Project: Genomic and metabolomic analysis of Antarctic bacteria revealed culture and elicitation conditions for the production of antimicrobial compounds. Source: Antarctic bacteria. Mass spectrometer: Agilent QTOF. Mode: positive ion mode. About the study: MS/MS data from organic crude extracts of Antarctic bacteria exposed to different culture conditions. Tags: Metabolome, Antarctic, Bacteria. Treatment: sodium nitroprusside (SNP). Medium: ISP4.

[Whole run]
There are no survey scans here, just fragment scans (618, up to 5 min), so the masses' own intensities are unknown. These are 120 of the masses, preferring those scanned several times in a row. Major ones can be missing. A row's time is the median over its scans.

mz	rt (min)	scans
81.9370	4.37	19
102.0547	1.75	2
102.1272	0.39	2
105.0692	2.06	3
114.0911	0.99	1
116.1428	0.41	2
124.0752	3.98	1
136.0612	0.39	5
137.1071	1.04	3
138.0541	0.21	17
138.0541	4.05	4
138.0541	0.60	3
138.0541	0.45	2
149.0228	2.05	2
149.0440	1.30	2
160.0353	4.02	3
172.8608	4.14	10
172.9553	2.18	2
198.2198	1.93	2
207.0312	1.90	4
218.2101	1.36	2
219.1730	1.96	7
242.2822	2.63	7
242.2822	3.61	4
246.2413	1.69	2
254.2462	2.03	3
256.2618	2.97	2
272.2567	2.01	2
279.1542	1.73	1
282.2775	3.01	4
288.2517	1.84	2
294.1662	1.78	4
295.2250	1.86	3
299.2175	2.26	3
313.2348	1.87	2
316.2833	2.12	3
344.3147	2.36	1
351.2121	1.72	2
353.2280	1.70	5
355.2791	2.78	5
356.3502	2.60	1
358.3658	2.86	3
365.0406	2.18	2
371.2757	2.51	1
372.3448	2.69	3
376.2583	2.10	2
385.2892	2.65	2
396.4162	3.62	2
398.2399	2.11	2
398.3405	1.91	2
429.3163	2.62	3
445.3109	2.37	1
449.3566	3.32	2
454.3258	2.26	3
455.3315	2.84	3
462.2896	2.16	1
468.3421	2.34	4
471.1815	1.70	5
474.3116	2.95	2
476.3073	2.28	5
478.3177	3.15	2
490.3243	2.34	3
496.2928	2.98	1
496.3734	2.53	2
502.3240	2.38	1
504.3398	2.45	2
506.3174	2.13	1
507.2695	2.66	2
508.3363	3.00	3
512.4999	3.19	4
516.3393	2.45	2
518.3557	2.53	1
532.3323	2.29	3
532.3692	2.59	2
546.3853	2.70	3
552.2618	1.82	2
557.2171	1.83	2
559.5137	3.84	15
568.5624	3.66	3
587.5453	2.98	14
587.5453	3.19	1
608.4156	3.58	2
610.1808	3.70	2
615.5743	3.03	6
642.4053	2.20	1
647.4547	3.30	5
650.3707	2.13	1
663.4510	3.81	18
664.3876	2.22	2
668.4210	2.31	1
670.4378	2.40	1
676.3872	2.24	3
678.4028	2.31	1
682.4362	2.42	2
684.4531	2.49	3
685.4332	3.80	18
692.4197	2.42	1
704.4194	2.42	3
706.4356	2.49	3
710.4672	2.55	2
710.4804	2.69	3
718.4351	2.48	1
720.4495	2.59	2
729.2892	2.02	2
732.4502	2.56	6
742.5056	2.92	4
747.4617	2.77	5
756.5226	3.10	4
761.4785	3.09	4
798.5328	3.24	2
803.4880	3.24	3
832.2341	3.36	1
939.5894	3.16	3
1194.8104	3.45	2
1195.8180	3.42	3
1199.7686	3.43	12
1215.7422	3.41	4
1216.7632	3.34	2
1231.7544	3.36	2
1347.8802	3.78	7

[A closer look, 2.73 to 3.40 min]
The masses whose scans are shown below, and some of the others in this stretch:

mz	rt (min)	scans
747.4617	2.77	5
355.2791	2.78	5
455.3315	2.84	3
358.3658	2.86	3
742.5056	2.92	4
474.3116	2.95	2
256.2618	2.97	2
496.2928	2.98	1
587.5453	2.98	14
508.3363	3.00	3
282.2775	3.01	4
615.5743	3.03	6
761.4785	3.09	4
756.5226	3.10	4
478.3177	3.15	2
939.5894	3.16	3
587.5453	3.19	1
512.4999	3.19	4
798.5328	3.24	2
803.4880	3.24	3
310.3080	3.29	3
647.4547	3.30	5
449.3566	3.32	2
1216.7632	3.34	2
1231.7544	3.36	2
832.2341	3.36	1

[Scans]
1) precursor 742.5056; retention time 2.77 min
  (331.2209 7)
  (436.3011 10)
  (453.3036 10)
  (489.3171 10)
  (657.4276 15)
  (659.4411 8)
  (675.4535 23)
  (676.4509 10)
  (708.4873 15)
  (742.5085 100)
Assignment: Tentative composition C40H72NO11+. A better scan would help confirm this. Confidence 0.81.
Peak assignments:
  453.3036 = C22H45O9+
  657.4276 = C39H61O8+
  659.4411 = C35H63O11+
  742.5085 = precursor

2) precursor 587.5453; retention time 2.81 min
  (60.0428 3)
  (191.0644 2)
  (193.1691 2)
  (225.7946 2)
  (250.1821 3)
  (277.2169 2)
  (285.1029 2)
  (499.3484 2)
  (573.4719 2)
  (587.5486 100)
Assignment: Composition C36H72N2NaO2+; not identified further. This ion alone may not settle the call.

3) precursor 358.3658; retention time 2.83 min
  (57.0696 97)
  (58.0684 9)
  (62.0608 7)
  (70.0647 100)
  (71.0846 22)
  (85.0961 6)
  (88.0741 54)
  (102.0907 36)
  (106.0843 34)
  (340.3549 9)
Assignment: Composition C22H48NO2+; not identified further. Confidence 1.00.
Peak assignments:
  57.0696 = C4H9+
  71.0846 = C5H11+
  340.3549 = C22H46NO+

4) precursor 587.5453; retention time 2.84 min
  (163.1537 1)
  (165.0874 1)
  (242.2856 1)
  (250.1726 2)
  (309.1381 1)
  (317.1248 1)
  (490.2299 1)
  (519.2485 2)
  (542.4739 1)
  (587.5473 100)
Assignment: Tentative composition C36H72N2NaO2+. This ion alone may not settle the call.

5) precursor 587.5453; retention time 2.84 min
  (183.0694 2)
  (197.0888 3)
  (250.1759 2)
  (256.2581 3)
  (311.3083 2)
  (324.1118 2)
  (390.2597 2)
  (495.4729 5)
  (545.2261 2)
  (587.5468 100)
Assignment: Composition C36H72N2NaO2+; not identified further. This ion alone may not settle the call.

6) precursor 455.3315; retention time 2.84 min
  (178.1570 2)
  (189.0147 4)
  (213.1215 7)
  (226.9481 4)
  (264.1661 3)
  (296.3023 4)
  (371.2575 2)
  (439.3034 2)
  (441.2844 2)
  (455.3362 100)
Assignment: Tentative composition C24H48NaO6+. A better scan would help confirm this.

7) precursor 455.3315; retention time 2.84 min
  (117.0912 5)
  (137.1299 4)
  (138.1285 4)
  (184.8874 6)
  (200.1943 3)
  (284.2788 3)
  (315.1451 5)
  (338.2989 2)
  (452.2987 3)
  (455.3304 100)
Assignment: Tentative composition C24H48NaO6+. A better scan would help confirm this.

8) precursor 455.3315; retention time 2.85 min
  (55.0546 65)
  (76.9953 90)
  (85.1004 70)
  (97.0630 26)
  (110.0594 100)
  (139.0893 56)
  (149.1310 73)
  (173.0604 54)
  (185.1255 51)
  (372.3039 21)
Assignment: Tentative composition C24H48NaO6+. A better scan would help confirm this. Much of the strong signal is not assigned to this ion.

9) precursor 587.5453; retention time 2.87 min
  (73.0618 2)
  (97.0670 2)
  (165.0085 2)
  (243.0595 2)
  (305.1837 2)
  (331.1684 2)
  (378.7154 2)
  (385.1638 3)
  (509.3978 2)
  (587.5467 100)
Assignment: Composition C36H72N2NaO2+; not identified further. This ion alone may not settle the call.

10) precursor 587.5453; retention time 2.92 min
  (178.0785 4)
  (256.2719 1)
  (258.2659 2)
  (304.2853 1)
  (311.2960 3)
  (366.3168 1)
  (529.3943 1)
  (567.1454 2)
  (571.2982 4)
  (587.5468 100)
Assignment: Tentative composition C36H72N2NaO2+. This ion alone may not settle the call.

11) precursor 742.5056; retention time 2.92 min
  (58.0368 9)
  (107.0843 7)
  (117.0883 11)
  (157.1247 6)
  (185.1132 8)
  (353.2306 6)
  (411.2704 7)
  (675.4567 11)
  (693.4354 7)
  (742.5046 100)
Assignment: Tentative composition C40H72NO11+. A better scan would help confirm this.

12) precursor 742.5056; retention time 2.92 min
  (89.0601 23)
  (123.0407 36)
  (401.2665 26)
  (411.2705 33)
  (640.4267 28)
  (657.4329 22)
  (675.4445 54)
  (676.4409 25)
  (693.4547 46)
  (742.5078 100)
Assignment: Tentative composition C40H72NO11+. A better scan would help confirm this. Confidence 0.79.
Peak assignments:
  401.2665 = C25H37O4+
  411.2705 = C23H39O6+
  657.4329 = C39H61O8+
  675.4445 = C39H63O9+
  676.4409 = C38H62NO9+
  693.4547 = C39H65O10+
  742.5078 = precursor

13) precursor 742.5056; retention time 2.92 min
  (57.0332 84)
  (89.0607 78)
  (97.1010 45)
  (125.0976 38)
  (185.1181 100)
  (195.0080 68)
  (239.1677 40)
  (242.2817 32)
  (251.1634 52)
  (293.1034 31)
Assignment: Tentative composition C40H72NO11+. A better scan would help confirm this. Confidence 0.77.
Peak assignments:
  57.0332 = C3H5O+
  97.1010 = C7H13+
  185.1181 = C10H17O3+
  242.2817 = C16H36N+
  251.1634 = C15H23O3+

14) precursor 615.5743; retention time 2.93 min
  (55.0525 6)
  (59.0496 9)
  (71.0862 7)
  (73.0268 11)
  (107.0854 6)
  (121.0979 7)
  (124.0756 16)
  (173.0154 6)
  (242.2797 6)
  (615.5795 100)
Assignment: Small ions: 107.0854 C8H11+, 73.0268 C3H5O2+, 71.0862 C5H11+, 59.0496 C3H7O+, 55.0525 C4H7+.

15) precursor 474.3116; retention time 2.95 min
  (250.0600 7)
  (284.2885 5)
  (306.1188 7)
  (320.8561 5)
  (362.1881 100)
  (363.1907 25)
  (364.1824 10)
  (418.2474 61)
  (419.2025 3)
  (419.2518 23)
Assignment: Ion C28H45NO3P+, likely [M+H]+ of C28H44NO3P; structure open. A better scan would help confirm this. Confidence 0.70.
Peak assignments:
  250.0600 = C12H13NO3P+
  362.1881 = C20H29NO3P+
  418.2474 = C24H37NO3P+
Possible structures for C28H44NO3P [M+H]+ (probability):
  CC(C)(C)c1ccc(OP(N)(=O)Oc2ccc(C(C)(C)C)cc2C(C)(C)C)c(C(C)(C)C)c1 (in silico) 0.13
  none of these 0.87

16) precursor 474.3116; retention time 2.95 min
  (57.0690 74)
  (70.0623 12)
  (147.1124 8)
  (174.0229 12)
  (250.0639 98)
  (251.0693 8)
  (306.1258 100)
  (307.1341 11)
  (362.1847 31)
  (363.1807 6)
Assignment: Ion C28H45NO3P+, likely [M+H]+ of C28H44NO3P; structure open. Confidence 0.74. Class: Benzene and substituted derivatives.
Peak assignments:
  57.0690 = C4H9+
  306.1258 = C16H21NO3P+
  362.1847 = C20H29NO3P+
Possible structures for C28H44NO3P [M+H]+ (probability):
  CC(C)(C)c1ccc(OP(N)(=O)Oc2ccc(C(C)(C)C)cc2C(C)(C)C)c(C(C)(C)C)c1 (in silico) 0.18
  none of these 0.82

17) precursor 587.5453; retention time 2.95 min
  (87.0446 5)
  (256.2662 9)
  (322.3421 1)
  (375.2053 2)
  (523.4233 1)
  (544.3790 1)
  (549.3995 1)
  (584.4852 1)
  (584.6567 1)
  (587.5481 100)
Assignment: Tentative composition C36H72N2NaO2+. This ion alone may not settle the call.

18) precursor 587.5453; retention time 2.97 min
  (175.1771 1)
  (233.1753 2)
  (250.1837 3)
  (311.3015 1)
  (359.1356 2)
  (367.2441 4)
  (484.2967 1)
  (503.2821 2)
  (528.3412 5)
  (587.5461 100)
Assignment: Composition C36H72N2NaO2+; not identified further. This ion alone may not settle the call.

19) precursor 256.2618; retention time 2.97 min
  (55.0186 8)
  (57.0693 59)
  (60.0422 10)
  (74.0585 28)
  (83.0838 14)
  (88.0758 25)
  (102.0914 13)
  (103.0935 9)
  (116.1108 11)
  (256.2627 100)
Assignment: Ion C16H34NO+, likely [M+H]+ of C16H33NO; structure open. Confidence 0.92.
Peak assignments:
  55.0186 = C3H3O+
  57.0693 = C4H9+
  74.0585 = C3H8NO+
  83.0838 = C6H11+
  88.0758 = C4H10NO+
  102.0914 = C5H12NO+
  256.2627 = precursor
Possible structures for C16H33NO [M+H]+ (probability):
  amylamine-C11:0, CCCCCCCCCCC(=O)NCCCCC 0.13
  Palmitamide, CCCCCCCCCCCCCCCC(N)=O 0.11
  none of these 0.76

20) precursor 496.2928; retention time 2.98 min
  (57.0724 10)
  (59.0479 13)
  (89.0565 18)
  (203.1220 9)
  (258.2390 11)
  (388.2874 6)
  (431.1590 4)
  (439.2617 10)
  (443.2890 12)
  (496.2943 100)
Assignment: Comes out with scan 15, and the two masses fit one molecule, C28H44NO3P, as [M+H]+ there and [M+Na]+ here. So this ion is probably C28H44NNaO3P+.

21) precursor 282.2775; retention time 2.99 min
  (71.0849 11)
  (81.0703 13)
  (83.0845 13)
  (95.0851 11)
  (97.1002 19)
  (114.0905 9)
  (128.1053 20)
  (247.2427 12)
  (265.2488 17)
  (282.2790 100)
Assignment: A weak lead: FA 18:1 amide, C18H35NO, [M+H]+. Confidence 0.55.
Peak assignments:
  71.0849 = C5H11+
  81.0703 = C6H9+
  83.0845 = C6H11+
  95.0851 = C7H11+
  97.1002 = C7H13+
  114.0905 = C6H12NO+
  128.1053 = C7H14NO+
  247.2427 = C18H31+
  282.2790 = precursor

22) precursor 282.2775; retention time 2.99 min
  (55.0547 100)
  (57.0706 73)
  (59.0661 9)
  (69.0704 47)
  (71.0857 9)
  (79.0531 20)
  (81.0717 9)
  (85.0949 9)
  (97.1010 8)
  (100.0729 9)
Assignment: Composition C18H36NO+; not identified further. A better scan would help confirm this. Confidence 0.98.
Peak assignments:
  55.0547 = C4H7+
  57.0706 = C4H9+
  69.0704 = C5H9+
  71.0857 = C5H11+
  79.0531 = C6H7+
  97.1010 = C7H13+

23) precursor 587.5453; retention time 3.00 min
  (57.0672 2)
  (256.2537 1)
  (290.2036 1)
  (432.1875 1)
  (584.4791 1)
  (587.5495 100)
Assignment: Tentative composition C36H72N2NaO2+. This ion alone may not settle the call.

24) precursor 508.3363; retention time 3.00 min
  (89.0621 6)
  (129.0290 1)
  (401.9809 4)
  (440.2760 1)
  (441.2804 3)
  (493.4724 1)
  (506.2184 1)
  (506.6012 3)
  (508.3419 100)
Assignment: Tentative composition C30H47NNaO4+. This ion alone may not settle the call.

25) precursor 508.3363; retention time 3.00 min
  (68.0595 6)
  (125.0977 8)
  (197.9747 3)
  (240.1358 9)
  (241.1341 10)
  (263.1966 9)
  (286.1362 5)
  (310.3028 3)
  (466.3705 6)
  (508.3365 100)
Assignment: Tentative composition C30H47NNaO4+. This ion alone may not settle the call.

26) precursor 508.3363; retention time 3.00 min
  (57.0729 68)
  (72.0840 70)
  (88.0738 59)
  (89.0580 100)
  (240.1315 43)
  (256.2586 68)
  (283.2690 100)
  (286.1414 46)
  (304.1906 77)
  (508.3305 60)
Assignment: Small ions: 89.0580 C4H9O2+, 88.0738 C4H10NO+.

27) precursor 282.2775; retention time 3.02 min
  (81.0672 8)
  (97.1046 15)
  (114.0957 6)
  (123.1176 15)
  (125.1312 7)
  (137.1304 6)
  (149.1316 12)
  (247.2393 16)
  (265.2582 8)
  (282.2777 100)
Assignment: A weak lead: FA 18:1 amide, C18H35NO, [M+H]+.

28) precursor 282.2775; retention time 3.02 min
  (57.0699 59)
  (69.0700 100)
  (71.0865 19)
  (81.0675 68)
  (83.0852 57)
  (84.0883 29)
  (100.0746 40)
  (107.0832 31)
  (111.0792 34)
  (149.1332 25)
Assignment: Ion C18H36NO+, likely [M+H]+ of C18H35NO; structure open. Confidence 0.78.
Peak assignments:
  57.0699 = C4H9+
  69.0700 = C5H9+
  71.0865 = C5H11+
  83.0852 = C6H11+
  100.0746 = C5H10NO+
  111.0792 = C7H11O+
  149.1332 = C11H17+

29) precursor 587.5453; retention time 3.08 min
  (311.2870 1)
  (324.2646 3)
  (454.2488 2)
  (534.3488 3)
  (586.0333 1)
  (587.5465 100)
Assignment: Tentative composition C36H72N2NaO2+. This ion alone may not settle the call.

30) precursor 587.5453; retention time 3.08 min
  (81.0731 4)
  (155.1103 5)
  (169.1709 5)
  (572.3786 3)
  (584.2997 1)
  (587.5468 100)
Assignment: Composition C36H72N2NaO2+; not identified further. This ion alone may not settle the call.

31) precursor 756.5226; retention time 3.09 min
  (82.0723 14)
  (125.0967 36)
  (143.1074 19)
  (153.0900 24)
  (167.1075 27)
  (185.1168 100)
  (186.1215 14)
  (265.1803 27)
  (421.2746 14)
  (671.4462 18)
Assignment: Tentative composition C41H74NO11+. Confidence 0.59.
Peak assignments:
  125.0967 = C8H13O+
  143.1074 = C8H15O2+
  153.0900 = C9H13O2+
  167.1075 = C10H15O2+
  185.1168 = C10H17O3+
  265.1803 = C16H25O3+
  421.2746 = C21H41O8+
  671.4462 = C40H63O8+
Possible structures for C41H70O11 [M+NH4]+ (probability):
  COC1CC(CC2CCC(C)C(C(C)C(=O)O)O2)OC2(OC(C)(C3CCC(C)(C4OC(C5OC(CO)(OC)C(C)CC5C)CC4C)O3)CC2C)C1C 0.14
  COCC1(O)OC(C2CC(C)C(C3(C)CCC(C4(C)CC(C)C5(OC(CC6CCC(C)C(C(C)C(=O)O)O6)CC(OC)C5C)O4)O3)O2)C(C)CC1C 0.07
  COC1CC(CCC2CCC(C)C(C(C)C(=O)O)O2)OC2(OC(C)(C3CCC(C)(C4OC(C5OC(O)(CO)C(C)CC5C)CC4C)O3)CC2C)C1C 0.06
  29-O-Methylabierixin, COC1CC(CC(O)CCC(C)C=C(C)C(=O)O)OC2(OC(C)(C3CCC(C)(C4OC(C5OC(CO)(OC)C(C)CC5C)CC4C)O3)CC2C)C1C 0.05
  none of these 0.68

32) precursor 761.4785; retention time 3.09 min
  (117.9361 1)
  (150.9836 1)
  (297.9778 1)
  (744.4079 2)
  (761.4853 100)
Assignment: Composition C41H70NaO11+; not identified further. This ion alone may not settle the call.

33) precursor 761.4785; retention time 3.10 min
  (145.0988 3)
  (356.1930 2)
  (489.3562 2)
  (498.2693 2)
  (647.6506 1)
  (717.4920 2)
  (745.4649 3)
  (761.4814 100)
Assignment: [M+Na]+ of C41H70O11; a weak lead is COCC1(O)OC(C2CC(C)C(C3(C)CCC(C4(C)CC(C)C5(OC(CC6CCC(C)C(C(C)C(=O)O)O6)CC(OC)C5C)O4)O3)O2)C(C)CC1C or something close to it. This ion alone may not settle the call. Confidence 0.50.
Peak assignments:
  717.4920 = C40H70NaO9+
  761.4814 = precursor

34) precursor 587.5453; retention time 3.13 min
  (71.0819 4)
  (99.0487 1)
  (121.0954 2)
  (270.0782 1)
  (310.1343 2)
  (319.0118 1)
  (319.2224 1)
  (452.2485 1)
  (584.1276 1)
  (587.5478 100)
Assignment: Composition C36H72N2NaO2+; not identified further. This ion alone may not settle the call.

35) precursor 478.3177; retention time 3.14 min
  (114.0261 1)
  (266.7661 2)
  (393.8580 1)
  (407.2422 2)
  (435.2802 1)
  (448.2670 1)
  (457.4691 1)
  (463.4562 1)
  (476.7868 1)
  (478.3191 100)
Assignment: Composition C33H40N3+; not identified further. A better scan would help confirm this.

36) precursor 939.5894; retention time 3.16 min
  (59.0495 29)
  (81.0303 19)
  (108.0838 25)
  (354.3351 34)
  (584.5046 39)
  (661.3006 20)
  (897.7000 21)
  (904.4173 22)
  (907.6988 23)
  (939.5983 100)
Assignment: Small ions: 59.0495 C3H7O+.

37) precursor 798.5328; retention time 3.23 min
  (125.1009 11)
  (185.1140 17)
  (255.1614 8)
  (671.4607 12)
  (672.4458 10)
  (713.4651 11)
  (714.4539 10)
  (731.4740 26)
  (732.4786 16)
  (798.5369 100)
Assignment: Composition C43H76NO12+; not identified further. A better scan would help confirm this. Confidence 0.91.
Peak assignments:
  713.4651 = C42H65O9+
  714.4539 = C41H64NO9+
  731.4740 = C42H67O10+
  798.5369 = precursor

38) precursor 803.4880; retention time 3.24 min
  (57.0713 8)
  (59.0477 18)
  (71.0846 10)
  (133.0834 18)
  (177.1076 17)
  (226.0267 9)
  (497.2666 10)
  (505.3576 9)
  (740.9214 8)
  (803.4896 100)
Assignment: Small ions: 71.0846 C5H11+, 59.0477 C3H7O+, 57.0713 C4H9+.

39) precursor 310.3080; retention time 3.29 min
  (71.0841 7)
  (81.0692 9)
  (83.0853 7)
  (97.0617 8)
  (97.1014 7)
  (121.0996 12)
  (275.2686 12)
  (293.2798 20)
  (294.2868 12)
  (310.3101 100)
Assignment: Tentative composition C20H40NO+.

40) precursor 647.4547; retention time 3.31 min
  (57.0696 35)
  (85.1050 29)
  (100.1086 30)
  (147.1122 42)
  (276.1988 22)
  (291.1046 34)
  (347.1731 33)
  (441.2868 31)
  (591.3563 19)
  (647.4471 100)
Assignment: Small ions: 57.0696 C4H9+.

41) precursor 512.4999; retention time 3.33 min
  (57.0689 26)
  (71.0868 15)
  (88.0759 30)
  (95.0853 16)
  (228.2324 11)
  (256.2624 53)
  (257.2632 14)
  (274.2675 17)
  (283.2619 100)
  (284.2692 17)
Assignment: Tentative composition C32H66NO3+. A better scan would help confirm this. Confidence 0.72.
Peak assignments:
  57.0689 = C4H9+
  71.0868 = C5H11+
  88.0759 = C4H10NO+
  95.0853 = C7H11+
  228.2324 = C14H30NO+
  256.2624 = C16H34NO+
  283.2619 = C18H35O2+

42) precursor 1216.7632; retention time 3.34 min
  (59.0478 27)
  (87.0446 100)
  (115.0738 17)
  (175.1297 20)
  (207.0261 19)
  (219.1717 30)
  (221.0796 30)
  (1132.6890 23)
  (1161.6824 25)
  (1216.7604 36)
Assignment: Small ions: 87.0446 C4H7O2+, 59.0478 C3H7O+.

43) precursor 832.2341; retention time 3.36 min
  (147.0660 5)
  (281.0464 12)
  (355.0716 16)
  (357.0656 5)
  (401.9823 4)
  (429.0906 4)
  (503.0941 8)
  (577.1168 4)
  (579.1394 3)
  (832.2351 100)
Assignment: Likely siloxane background ion. A better scan would help confirm this. Confidence 0.93.

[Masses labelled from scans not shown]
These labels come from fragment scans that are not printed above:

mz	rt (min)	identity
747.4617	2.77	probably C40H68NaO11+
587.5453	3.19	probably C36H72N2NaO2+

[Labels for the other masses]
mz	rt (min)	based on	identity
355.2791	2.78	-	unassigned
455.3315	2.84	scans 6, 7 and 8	tentatively C24H48NaO6+
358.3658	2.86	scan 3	C22H48NO2+
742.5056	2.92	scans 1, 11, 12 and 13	tentatively C40H72NO11+
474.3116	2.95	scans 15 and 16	probably C28H44NO3P [M+H]+
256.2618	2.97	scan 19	probably C16H33NO [M+H]+
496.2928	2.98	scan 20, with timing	probably [M+Na]+ of the molecule that gives 474.3116 (C28H44NO3P)
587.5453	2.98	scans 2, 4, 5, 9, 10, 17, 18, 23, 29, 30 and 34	probably C36H72N2NaO2+
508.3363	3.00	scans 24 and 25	tentatively C30H47NNaO4+
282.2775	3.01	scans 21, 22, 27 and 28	tentatively FA 18:1 amide, C18H35NO [M+H]+, usually a lab contaminant
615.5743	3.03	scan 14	unassigned
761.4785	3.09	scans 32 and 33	tentatively COCC1(O)OC(C2CC(C)C(C3(C)CCC(C4(C)CC(C)C5(OC(CC6CCC(C)C(C(C)C(=O)O)O6)CC(OC)C5C)O4)O3)O2)C(C)CC1C or an isomer, C41H70O11 [M+Na]+
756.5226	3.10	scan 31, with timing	probably [M+NH4]+ of the molecule that gives 761.4785 (C41H70O11)
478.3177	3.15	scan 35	probably C33H40N3+
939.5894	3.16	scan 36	unassigned
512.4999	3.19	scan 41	tentatively C32H66NO3+
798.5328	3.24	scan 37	probably C43H76NO12+
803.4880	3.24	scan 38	unassigned
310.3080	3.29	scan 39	tentatively C20H40NO+
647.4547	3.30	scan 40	unassigned
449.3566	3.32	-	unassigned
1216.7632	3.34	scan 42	unassigned
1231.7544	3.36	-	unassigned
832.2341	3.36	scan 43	probably a siloxane background ion

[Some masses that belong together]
- At 2.95 min, 2 masses probably come from one molecule, C28H44NO3P: 474.3116 [M+H]+ and 496.2928 [M+Na]+.
- At 3.09 min, 2 masses probably come from one molecule, tentatively COCC1(O)OC(C2CC(C)C(C3(C)CCC(C4(C)CC(C)C5(OC(CC6CCC(C)C(C(C)C(=O)O)O6)CC(OC)C5C)O4)O3)O2)C(C)CC1C or an isomer (C41H70O11): 761.4785 [M+Na]+ and 756.5226 [M+NH4]+.